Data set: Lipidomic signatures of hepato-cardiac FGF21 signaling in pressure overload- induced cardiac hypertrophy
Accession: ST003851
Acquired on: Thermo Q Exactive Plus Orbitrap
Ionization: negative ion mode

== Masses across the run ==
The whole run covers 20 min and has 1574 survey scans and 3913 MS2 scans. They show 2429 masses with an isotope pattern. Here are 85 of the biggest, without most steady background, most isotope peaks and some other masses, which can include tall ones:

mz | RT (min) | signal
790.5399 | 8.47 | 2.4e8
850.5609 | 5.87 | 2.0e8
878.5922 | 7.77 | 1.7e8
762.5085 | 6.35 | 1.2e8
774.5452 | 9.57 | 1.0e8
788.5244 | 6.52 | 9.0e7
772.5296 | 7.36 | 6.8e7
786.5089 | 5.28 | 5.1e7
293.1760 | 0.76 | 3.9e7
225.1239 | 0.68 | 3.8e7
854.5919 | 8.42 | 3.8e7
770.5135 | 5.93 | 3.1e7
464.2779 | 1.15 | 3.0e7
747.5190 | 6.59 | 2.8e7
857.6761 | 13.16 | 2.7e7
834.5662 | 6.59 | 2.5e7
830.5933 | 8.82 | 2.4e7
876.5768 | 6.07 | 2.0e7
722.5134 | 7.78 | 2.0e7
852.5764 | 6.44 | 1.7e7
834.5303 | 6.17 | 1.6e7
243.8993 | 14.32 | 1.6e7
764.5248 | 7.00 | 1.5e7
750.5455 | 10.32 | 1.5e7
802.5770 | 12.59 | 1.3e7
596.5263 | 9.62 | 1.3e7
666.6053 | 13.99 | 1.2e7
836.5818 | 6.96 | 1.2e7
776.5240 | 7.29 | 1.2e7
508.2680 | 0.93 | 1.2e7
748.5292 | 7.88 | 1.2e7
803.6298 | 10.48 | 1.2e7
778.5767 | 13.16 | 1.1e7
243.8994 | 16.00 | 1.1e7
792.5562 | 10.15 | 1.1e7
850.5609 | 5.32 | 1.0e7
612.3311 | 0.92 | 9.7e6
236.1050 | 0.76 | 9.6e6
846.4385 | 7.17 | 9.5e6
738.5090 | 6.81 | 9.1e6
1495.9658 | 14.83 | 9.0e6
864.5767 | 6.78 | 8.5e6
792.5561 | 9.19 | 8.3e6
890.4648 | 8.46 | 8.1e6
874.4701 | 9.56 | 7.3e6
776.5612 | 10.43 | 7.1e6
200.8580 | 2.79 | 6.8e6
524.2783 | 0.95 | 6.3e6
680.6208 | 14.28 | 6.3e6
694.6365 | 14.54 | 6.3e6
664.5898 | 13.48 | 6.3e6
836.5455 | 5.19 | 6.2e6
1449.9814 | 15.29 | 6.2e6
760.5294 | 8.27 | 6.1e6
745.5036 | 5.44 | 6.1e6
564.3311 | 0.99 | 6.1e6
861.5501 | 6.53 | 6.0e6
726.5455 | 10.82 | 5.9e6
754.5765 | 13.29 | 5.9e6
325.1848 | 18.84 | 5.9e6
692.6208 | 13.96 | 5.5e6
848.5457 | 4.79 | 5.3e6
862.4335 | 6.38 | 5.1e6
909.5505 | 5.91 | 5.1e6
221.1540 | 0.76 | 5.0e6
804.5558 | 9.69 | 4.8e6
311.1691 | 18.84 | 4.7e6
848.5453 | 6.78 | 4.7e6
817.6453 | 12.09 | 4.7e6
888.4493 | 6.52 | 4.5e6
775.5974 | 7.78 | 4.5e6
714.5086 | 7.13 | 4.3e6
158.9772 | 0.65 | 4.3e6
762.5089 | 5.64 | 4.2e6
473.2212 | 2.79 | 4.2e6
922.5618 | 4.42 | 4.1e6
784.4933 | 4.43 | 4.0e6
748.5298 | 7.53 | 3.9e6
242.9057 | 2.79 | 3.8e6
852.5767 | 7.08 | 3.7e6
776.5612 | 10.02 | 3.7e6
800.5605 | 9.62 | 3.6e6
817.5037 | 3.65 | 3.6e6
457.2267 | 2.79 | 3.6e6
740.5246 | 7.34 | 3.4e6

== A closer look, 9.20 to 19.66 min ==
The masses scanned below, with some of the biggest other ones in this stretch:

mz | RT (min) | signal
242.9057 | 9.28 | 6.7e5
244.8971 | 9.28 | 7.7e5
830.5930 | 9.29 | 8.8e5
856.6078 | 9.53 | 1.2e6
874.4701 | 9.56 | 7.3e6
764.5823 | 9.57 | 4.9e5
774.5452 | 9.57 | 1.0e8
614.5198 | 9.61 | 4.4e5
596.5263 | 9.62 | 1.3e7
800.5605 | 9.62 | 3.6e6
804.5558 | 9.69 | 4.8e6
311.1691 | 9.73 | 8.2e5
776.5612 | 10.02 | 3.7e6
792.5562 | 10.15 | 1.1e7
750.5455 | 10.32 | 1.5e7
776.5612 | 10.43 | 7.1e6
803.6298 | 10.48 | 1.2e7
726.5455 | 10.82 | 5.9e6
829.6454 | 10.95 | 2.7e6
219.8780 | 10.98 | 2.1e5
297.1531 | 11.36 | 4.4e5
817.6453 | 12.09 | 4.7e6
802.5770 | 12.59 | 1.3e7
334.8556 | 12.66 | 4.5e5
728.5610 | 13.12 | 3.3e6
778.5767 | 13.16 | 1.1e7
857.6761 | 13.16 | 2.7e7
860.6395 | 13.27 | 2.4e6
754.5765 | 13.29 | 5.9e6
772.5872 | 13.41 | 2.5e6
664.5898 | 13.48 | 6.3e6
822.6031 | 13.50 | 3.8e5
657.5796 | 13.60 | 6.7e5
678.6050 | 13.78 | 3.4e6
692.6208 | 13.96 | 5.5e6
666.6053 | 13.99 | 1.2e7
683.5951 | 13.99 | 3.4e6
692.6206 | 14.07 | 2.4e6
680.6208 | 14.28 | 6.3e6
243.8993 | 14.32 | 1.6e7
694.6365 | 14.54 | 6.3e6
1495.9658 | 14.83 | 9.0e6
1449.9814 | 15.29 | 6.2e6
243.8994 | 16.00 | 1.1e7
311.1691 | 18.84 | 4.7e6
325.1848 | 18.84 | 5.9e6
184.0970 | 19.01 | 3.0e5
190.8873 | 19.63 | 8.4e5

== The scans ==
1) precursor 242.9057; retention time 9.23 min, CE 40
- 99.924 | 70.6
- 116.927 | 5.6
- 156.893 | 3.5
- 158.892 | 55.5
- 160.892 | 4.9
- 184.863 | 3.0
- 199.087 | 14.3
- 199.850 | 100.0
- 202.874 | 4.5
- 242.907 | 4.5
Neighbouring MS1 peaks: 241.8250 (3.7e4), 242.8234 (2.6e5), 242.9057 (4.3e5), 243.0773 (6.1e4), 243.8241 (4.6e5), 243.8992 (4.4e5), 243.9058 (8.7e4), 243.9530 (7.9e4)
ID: Likely inorganic or metal-containing ion. Confidence 0.80. The spectrum may be mixed.

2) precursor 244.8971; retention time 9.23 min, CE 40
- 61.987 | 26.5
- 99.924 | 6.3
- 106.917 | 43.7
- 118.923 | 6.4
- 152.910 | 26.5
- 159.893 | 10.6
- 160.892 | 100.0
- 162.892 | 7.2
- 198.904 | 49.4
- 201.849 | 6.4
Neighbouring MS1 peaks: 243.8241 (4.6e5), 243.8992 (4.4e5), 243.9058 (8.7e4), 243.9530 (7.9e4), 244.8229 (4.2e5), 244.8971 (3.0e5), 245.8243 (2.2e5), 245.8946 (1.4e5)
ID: Likely inorganic or metal-containing ion. Confidence 0.80. The spectrum may be mixed.

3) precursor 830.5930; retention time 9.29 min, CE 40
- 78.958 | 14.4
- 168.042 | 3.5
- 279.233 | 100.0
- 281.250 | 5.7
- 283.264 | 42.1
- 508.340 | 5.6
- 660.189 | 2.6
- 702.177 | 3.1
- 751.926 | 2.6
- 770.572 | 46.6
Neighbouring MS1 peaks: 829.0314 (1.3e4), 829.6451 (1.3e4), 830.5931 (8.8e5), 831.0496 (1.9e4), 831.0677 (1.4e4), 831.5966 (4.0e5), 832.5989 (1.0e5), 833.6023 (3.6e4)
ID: Fragments are those of a phosphatidylcholine. Mass fits PC 18:0_18:2, C44H84NO8P, as [M+HCOO]-.
Annotated peaks:
  279.233 C18H31O2-
  283.264 C18H35O2-
  508.340 C25H51NO7P-
  770.572 C43H81NO8P- (C2H4O2 lost)

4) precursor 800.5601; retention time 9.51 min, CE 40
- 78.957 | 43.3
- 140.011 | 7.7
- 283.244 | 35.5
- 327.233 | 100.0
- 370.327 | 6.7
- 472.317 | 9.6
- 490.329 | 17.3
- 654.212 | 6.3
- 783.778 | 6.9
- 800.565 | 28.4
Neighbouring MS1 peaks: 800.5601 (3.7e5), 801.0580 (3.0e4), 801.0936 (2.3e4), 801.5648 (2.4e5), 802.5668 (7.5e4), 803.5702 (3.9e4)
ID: Ion C47H79NO7P-, likely [M-H]- of C47H80NO7P; structure open. Confidence 0.96. Class: Glycerophospholipids.
Annotated peaks:
  327.233 C22H31O2-
  490.329 C25H49NO6P-
  800.565 C47H79NO7P- (precursor)

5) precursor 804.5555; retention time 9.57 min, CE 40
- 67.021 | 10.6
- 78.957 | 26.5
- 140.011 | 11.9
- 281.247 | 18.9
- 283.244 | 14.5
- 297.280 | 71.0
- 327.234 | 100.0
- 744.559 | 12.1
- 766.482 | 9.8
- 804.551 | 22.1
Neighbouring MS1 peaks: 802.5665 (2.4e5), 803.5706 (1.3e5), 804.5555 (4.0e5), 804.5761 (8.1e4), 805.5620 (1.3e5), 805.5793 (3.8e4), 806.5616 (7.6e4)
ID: The fragments point to phosphatidylethanolamine: PE 19:0_22:6, C46H80NO8P, [M-H]-.
Annotated peaks:
  140.011 C2H7NO4P-
  283.244 C21H31-
  297.280 C19H37O2-
  804.551 C46H79NO8P- (precursor)

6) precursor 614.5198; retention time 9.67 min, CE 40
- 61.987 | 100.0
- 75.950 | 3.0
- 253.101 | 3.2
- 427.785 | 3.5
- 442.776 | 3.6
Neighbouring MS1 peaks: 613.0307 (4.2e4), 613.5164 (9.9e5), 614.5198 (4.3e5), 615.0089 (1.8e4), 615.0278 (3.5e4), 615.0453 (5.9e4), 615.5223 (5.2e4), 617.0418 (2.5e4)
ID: Likely inorganic or metal-containing ion. Confidence 0.65.

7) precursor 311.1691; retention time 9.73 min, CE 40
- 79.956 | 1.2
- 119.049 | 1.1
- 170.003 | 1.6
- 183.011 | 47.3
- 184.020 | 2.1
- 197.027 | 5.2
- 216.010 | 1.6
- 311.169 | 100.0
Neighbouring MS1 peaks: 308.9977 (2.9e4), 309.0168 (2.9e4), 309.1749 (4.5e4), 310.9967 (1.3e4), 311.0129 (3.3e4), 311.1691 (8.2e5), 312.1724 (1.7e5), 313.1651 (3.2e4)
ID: Ion C17H27O3S-, likely [M-H]- of C17H28O3S; structure open. Confidence 0.99. Class: Benzene and substituted derivatives.
Annotated peaks:
  183.011 C8H7O3S-
  197.027 C9H9O3S-
  311.169 C17H27O3S- (precursor)
Candidates for C17H28O3S [M-H]-, with the chance of each:
  4-undecan-3-ylbenzenesulfonic acid, CCCCCCCCC(CC)c1ccc(S(=O)(=O)O)cc1, p=13%
  4-undecan-6-ylbenzenesulfonic acid, CCCCCC(CCCCC)c1ccc(S(=O)(=O)O)cc1, p=11%
  C11-LAS, CCCCCCC(CCCC)c1ccc(S(=O)(=O)O)cc1, p=7%
  4-undecan-2-ylbenzenesulfonic acid, CCCCCCCCCC(C)c1ccc(S(=O)(=O)O)cc1, p=7%
  not listed, p=62%

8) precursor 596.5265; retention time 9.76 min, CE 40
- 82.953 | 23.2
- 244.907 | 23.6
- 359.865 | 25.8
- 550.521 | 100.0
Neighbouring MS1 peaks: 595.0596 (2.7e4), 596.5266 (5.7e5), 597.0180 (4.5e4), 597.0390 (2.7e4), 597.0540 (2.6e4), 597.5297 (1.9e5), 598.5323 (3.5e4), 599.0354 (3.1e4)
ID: Ion formula C36H70NO5-; adduct and structure open. Confidence 0.97. Class: Sphingolipids.
Annotated peaks:
  550.521 C35H68NO3- (CH2O2 lost)

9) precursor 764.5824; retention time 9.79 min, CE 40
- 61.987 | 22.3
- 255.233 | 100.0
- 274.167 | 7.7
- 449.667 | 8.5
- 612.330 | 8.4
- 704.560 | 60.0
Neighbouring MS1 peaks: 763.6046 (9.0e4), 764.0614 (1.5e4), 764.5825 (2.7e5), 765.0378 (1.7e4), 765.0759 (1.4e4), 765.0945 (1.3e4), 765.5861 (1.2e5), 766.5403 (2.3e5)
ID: Ion formula C41H83NO9P-; adduct and structure open. Confidence 0.96. Class: Glycerophospholipids.
Annotated peaks:
  255.233 C16H31O2-
  274.167 C13H24NO5-
  704.560 C39H79NO7P- (C2H4O2 lost)

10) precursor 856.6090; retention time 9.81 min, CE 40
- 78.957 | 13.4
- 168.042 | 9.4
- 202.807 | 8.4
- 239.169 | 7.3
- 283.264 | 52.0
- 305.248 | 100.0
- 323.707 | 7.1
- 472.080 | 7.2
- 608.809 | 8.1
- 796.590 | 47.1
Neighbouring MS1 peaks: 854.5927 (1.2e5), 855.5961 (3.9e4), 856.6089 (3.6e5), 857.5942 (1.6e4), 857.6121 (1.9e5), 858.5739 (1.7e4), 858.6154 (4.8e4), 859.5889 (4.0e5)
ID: Level 3: PC 18:0_20:3 | C46H86NO8P | [M+HCOO]-.
Annotated peaks:
  168.042 C4H11NO4P-
  283.264 C18H35O2-
  305.248 C20H33O2-

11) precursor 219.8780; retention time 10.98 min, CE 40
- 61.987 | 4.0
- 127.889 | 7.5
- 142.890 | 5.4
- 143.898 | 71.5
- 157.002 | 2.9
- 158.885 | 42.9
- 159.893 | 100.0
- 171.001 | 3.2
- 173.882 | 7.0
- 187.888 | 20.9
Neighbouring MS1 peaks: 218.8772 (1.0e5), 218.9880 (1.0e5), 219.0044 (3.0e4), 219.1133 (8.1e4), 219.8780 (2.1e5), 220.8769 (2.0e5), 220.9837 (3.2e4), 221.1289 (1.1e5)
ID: Likely inorganic or metal-containing ion. Confidence 0.80.

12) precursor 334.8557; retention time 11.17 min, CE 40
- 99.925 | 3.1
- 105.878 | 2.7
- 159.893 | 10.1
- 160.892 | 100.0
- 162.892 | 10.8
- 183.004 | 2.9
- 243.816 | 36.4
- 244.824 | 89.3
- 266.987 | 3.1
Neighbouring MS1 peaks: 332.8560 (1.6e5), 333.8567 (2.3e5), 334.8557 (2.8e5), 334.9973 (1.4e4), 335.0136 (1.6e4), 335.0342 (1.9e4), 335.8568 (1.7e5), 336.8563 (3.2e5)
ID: Likely inorganic or metal-containing ion. Confidence 0.80.

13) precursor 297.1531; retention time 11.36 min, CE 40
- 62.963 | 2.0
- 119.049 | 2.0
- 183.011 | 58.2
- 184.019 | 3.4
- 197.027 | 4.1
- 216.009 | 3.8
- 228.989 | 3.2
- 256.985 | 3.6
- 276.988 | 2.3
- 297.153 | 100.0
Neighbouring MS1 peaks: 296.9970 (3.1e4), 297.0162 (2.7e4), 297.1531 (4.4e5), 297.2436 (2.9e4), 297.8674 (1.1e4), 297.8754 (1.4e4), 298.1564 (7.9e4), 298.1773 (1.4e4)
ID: Tentative composition C16H25O3S-. The call may need more than this one scan. Confidence 0.73.
Annotated peaks:
  183.011 C8H7O3S-
  197.027 C9H9O3S-
  297.153 C16H25O3S- (precursor)

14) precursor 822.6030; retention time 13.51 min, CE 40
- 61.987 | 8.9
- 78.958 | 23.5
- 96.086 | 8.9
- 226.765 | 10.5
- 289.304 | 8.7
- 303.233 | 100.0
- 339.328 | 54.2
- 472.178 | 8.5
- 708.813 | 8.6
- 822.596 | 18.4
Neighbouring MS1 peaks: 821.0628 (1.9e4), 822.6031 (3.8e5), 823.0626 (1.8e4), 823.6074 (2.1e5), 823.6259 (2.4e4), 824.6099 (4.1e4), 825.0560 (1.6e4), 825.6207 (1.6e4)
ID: Ion C47H85NO8P-, likely [M-H]- of C47H86NO8P; structure open. Confidence 0.93. Class: Glycerophospholipids. A better scan would help confirm this.
Annotated peaks:
  303.233 C20H31O2-
  822.596 C47H85NO8P- (precursor)

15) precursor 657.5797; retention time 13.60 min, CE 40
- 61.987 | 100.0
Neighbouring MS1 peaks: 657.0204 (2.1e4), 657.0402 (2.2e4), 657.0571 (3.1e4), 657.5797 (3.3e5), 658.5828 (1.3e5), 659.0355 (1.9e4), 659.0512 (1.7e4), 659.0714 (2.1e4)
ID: Likely inorganic or metal-containing ion. Confidence 0.65.

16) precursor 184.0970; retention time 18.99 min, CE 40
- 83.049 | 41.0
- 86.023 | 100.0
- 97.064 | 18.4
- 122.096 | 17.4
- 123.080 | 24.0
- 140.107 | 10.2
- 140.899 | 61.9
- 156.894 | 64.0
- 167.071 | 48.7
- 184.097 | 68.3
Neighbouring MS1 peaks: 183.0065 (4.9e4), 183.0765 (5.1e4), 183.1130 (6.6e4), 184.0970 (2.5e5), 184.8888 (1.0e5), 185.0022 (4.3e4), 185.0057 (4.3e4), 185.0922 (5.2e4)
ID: Losses from the precursor: NH3 to 167.071, CO2 to 140.107.

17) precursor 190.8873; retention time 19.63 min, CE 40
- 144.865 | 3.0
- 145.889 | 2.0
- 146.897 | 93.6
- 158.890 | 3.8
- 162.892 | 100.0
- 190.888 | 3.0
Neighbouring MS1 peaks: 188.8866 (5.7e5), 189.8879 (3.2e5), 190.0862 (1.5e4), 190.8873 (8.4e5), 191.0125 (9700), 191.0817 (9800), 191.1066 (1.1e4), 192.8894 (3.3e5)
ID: Likely inorganic or metal-containing ion. Confidence 0.80.

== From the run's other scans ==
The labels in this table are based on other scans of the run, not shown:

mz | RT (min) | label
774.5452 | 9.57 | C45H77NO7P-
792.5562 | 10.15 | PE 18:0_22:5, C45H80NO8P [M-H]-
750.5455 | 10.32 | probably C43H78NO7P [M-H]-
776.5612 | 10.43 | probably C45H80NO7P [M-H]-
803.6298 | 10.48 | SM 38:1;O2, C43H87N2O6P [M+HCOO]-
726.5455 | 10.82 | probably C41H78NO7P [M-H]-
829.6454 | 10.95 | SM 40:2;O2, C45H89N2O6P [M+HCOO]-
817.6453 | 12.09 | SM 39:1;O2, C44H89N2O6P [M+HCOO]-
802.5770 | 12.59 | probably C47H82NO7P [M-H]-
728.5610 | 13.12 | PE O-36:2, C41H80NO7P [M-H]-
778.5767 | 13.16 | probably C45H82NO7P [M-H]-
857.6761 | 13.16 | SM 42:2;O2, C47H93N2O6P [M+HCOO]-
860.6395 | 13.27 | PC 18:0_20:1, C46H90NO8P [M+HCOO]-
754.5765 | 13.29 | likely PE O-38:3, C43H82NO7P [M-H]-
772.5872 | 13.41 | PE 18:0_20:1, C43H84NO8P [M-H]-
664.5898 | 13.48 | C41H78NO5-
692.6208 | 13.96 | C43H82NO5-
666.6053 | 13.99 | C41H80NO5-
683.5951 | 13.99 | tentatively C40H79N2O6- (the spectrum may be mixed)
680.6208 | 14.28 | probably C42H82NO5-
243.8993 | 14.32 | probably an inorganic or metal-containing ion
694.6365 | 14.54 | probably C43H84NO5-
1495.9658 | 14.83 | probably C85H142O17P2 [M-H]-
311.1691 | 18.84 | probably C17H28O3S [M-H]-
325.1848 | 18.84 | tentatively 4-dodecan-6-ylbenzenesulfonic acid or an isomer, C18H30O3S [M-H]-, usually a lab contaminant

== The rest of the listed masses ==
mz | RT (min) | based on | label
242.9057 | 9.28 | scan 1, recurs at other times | probably an inorganic or metal-containing ion (perhaps background, or a peak's tail)
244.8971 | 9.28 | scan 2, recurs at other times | probably an inorganic or metal-containing ion (perhaps background, or a peak's tail)
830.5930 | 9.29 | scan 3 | PC 18:0_18:2, C44H84NO8P [M+HCOO]-
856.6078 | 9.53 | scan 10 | PC 18:0_20:3, C46H86NO8P [M+HCOO]-
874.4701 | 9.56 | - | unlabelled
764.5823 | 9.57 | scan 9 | C41H83NO9P-
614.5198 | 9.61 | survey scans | probably an isotope peak of 613.5163
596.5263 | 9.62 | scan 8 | C36H70NO5-
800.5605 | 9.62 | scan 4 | probably C47H80NO7P [M-H]-
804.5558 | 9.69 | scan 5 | PE 19:0_22:6, C46H80NO8P [M-H]-
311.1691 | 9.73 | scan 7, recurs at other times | probably C17H28O3S [M-H]- (perhaps background, or a peak's tail)
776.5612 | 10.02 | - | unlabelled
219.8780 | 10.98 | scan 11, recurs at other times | probably an inorganic or metal-containing ion (perhaps background, or a peak's tail)
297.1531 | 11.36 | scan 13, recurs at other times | tentatively C16H25O3S- (perhaps background, or a peak's tail)
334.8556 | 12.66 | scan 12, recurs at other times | probably an inorganic or metal-containing ion (perhaps background, or a peak's tail)
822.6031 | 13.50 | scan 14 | probably C47H86NO8P [M-H]-
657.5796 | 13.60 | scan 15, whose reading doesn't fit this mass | unlabelled
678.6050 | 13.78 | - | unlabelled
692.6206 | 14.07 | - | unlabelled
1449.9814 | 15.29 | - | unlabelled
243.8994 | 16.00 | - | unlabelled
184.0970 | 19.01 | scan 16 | unlabelled
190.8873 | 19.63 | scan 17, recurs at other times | probably an inorganic or metal-containing ion (perhaps background, or a peak's tail)